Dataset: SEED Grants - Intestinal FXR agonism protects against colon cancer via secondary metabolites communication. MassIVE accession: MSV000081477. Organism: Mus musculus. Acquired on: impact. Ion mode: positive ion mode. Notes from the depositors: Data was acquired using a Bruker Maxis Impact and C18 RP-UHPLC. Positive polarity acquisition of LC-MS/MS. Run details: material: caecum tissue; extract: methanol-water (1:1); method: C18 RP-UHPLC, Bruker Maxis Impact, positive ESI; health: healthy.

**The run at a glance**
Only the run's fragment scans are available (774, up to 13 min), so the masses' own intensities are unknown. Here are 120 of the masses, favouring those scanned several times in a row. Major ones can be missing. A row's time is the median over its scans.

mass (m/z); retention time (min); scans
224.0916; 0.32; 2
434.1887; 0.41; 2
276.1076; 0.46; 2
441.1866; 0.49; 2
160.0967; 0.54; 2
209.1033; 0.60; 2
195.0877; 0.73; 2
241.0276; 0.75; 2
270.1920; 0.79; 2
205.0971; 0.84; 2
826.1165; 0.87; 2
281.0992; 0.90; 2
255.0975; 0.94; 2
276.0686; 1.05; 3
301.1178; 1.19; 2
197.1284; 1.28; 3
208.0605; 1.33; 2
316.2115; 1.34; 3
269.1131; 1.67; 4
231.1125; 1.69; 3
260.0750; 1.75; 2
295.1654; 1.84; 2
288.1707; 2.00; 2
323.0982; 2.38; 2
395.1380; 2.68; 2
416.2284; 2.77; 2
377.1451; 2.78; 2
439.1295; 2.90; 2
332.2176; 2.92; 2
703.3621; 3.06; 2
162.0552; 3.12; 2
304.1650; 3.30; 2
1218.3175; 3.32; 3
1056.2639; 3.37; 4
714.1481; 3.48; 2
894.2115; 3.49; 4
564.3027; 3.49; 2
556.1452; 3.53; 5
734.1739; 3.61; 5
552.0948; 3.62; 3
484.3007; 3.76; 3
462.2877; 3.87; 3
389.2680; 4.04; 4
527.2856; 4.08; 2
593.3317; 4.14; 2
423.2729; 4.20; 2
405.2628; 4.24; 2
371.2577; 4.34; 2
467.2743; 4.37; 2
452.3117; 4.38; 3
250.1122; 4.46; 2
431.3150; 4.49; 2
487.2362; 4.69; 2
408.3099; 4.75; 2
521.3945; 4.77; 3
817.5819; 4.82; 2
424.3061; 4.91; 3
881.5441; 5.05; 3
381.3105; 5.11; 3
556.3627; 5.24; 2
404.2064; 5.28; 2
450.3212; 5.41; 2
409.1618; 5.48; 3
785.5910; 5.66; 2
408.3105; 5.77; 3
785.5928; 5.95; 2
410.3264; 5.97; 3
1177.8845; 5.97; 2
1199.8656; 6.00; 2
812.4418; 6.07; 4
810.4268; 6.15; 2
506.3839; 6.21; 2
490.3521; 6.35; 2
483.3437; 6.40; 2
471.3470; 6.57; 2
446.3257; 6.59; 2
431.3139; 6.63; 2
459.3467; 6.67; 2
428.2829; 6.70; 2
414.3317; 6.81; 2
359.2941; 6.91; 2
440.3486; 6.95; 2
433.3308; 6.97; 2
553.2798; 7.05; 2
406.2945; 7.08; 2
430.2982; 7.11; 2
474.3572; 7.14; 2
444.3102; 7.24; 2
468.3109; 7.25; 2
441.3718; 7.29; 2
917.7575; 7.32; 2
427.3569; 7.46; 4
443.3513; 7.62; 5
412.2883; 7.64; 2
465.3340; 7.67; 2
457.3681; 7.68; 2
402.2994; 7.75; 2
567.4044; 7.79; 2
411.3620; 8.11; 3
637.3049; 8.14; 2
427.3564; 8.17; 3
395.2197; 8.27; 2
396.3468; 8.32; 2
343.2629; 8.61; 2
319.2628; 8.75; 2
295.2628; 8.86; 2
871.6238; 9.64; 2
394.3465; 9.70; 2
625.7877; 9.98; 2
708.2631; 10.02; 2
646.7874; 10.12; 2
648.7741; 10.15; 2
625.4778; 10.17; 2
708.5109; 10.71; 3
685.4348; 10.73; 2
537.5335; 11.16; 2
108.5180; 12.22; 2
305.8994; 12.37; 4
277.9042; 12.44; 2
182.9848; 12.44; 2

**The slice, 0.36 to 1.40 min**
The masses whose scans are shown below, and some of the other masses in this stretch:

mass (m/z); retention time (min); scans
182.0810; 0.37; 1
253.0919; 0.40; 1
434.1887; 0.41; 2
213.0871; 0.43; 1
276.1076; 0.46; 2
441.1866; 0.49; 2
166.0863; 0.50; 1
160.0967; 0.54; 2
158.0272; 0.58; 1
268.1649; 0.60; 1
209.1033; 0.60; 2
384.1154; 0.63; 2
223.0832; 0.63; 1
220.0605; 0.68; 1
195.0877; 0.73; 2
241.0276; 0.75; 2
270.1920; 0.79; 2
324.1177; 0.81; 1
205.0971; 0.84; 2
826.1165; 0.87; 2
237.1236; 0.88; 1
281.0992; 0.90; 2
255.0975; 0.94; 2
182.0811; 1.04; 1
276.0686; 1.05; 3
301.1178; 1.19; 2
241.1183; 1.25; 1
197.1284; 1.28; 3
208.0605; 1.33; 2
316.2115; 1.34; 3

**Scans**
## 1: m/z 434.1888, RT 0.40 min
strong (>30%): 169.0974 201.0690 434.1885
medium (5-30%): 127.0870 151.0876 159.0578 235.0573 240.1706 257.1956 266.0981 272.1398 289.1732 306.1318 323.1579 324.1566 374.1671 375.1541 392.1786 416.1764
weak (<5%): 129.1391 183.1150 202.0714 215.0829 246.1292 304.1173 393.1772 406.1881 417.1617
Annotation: Precursor loses NH3 to 417.1617, C2H2O to 392.1786, C2H4O2 to 374.1671. Assigned product ions: 392.1786 C15H30N5O3S2+, 323.1579 C12H27N4O2S2+, 272.1398 C15H18N3O2+, 240.1706 C12H22N3O2+, 169.0974 C8H13N2O2+, 127.0870 C6H11N2O+. Ion C17H32N5O4S2+, likely [M+H]+ of C17H31N5O4S2; structure open. Likely class: Carboxylic acids and derivatives.

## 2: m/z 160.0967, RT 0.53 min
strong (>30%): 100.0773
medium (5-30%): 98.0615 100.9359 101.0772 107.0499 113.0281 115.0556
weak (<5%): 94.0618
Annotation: Composition C7H14NO3+; not identified further. This scan alone may not settle the call. Much of the strong signal is not assigned to this ion.

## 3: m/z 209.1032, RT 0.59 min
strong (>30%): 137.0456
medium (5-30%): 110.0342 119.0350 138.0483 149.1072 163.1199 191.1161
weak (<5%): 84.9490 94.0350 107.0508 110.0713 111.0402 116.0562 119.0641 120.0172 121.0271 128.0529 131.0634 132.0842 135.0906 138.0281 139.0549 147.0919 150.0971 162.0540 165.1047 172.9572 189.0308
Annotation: Ion C9H13N4O2+, likely [M+H]+ of C9H12N4O2; structure open. Likely class: Imidazopyrimidines. This scan alone may not settle the call.

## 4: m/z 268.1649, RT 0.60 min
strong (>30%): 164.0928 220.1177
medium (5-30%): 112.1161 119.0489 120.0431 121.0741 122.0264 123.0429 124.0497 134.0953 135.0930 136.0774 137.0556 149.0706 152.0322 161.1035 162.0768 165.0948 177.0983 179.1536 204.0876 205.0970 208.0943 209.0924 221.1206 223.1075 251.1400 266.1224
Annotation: Precursor loses C2H7N to 223.1075, C3H9N to 209.0924.

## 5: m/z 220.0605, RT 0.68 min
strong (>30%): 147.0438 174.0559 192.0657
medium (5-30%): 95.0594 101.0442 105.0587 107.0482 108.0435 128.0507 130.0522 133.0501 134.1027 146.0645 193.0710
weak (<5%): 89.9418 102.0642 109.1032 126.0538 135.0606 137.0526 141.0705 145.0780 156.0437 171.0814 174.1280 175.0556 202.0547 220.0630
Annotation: Fragment formulas: 192.0657 C10H10NO3+, 174.0559 C10H8NO2+. Composition C11H10NO4+; not identified further.
Chance of each structure for C11H9NO4 [M+H]+: 4-hydroxy-8-methoxyquinoline-2-carboxylic acid, COc1cccc2c(O)cc(C(=O)O)nc12: 25%; none of these: 75%

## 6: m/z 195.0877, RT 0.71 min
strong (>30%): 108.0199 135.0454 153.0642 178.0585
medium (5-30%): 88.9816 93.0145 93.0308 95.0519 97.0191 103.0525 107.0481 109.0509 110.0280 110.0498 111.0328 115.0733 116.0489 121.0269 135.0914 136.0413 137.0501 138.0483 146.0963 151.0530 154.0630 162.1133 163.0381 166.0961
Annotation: Ion C8H11N4O2+, likely [M+H]+ of C8H10N4O2; structure open.

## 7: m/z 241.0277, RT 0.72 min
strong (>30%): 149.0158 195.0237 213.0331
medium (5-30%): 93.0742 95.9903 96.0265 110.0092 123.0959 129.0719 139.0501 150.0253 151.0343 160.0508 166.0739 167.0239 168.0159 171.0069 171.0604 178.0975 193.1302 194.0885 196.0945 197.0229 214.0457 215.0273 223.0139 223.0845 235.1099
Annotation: Precursor loses CO to 213.0331. Ion formula probably C9H9N2O4S+. This scan alone may not settle the call.

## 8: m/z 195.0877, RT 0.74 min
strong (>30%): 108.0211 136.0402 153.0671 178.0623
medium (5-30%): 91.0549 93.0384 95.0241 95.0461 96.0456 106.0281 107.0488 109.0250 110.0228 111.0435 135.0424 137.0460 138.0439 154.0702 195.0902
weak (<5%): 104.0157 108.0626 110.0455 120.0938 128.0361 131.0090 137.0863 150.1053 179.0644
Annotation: Precursor loses NH3 to 178.0623. Assigned ions: 136.0402 C7H6NO2+, 111.0435 C6H7O2+, 106.0281 C6H4NO+, 95.0241 C4H3N2O+. Ion formula probably C8H11N4O2+.

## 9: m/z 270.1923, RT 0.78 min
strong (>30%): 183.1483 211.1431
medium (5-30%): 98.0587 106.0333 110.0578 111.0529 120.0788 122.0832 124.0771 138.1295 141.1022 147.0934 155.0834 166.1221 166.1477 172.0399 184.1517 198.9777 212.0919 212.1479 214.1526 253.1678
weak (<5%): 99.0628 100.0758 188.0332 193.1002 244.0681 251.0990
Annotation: Ion C12H24N5O2+, likely [M+H]+ of C12H23N5O2; structure open. This scan alone may not settle the call.
Chance of each structure for C12H23N5O2 [M+H]+: cyclo(L-Leu-Arg), CC(C)CC1NC(=O)C(CCCNC(=N)N)NC1=O: 25%; CCC(C)C1NC(=O)C(CCCNC(=N)N)NC1=O (in silico): 3%; none of these: 72%

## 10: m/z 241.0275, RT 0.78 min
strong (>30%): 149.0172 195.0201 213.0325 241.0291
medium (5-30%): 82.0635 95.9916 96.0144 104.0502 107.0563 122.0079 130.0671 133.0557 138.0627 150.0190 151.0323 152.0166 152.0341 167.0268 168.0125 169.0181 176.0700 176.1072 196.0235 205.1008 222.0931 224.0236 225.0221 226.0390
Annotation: Precursor loses CO to 213.0325, C2H2O3 to 167.0268. Fragment formulas: 213.0325 C8H9N2O3S+, 167.0268 C7H7N2OS+, 152.0166 C7H6NOS+, 151.0323 C7H7N2S+, 149.0172 C7H5N2S+, 104.0502 C7H6N+. Ion C9H9N2O4S+, likely [M+H]+ of C9H8N2O4S; structure open.

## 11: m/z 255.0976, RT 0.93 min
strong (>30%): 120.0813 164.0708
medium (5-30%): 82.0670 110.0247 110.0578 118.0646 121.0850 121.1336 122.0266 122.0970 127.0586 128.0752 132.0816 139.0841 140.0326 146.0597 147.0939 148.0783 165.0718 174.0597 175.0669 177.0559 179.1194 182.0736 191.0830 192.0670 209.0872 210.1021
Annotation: Precursor loses CH2O2 + H2O to 191.0830. Ion formula probably C11H15N2O5+. This ion alone may not settle the call.

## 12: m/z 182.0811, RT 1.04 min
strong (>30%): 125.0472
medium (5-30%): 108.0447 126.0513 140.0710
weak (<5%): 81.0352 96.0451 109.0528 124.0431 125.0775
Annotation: Ion C9H12NO3+, likely [M+H]+ of C9H11NO3; structure open.

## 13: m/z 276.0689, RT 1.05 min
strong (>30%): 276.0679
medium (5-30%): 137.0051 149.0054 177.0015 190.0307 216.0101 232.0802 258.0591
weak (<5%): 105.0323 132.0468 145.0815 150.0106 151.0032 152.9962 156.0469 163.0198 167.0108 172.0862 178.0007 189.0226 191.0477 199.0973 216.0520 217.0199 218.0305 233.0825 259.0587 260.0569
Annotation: Precursor loses H2O to 258.0591, CO2 to 232.0802. Candidate ion formulas, none certain: C14H14NO3S+ 0.66. The first would be C14H13NO3S as [M+H]+.

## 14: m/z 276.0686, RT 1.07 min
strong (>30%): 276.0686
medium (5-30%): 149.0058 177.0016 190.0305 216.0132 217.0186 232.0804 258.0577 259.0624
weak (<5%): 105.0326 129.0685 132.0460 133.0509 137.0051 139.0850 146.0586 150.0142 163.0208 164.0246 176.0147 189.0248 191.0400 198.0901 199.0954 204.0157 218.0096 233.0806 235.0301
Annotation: Precursor loses H2O to 258.0577. Low-mass fragments fit 133.0509 C6H5N4+.

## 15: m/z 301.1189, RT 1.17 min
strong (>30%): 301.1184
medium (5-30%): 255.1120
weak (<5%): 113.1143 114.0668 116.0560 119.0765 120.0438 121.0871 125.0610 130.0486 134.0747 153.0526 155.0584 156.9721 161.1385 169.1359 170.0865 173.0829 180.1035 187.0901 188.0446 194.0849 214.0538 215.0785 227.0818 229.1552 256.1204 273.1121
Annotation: Ion formula probably C16H17N2O4+. This scan alone may not settle the call.

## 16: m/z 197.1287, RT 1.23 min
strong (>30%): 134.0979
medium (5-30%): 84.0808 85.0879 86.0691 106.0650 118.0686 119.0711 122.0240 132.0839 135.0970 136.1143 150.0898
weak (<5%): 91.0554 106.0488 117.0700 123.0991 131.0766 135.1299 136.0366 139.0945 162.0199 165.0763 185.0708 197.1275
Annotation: Precursor loses C3H9NO2 to 106.0650. Composition C10H17N2O2+; not identified further. This scan alone may not settle the call.

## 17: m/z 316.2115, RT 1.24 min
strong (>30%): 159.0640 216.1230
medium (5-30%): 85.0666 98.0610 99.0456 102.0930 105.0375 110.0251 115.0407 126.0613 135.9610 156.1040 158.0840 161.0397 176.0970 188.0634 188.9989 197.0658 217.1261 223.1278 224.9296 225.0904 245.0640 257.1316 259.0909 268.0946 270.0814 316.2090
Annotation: Ion formula probably C16H30NO5+.
Chance of each structure for C16H29NO5 [M+H]+: COC(=O)CCC(=O)OCCN1C(C)(C)CC(O)CC1(C)C: 15%; C=C(CC(=O)OC)OOCCN1C(C)(C)CC(O)CC1(C)C: 5%; none of these: 80%

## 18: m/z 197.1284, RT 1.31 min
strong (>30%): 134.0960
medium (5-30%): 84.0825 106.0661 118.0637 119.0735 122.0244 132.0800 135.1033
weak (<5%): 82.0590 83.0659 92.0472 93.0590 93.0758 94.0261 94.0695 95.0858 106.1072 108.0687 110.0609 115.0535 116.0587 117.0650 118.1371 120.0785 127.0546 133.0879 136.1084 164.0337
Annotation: Precursor loses C3H9NO2 to 106.0661. Ion formula probably C10H17N2O2+.

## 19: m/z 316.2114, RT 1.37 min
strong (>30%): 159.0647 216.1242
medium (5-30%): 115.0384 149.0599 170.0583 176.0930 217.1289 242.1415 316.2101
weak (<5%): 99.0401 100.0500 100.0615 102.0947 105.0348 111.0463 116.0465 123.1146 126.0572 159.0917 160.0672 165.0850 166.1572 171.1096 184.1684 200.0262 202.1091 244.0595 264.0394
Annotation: Ion formula probably C16H30NO5+. This scan alone may not settle the call.

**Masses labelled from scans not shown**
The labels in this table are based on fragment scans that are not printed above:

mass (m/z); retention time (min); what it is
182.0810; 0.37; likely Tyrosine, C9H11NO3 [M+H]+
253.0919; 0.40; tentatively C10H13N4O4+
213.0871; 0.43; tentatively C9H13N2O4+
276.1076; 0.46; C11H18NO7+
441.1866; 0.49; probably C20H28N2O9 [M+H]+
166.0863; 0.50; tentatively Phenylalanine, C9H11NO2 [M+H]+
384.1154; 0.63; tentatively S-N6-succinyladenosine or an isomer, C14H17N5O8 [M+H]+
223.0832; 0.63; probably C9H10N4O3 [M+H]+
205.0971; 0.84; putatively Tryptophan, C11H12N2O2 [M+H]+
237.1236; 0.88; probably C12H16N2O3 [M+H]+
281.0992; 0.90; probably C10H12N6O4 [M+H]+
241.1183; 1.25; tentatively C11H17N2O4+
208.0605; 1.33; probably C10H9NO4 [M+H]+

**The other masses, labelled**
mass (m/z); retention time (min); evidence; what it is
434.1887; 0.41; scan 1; probably C17H31N5O4S2 [M+H]+
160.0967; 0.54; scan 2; probably C7H14NO3+ (the spectrum may be mixed)
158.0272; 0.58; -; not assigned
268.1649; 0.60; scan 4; not assigned
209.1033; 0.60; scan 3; probably C9H12N4O2 [M+H]+
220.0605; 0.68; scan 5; C11H10NO4+
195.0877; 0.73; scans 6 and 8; probably C8H10N4O2 [M+H]+
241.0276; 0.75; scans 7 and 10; probably C9H8N2O4S [M+H]+
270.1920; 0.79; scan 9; probably C12H23N5O2 [M+H]+
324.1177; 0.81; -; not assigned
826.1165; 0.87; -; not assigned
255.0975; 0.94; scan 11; tentatively C11H15N2O5+
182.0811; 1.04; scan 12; probably C9H11NO3 [M+H]+
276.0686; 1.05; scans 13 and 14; not assigned
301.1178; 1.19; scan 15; tentatively C16H17N2O4+
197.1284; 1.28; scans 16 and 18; probably C10H17N2O2+
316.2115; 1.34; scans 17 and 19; tentatively C16H30NO5+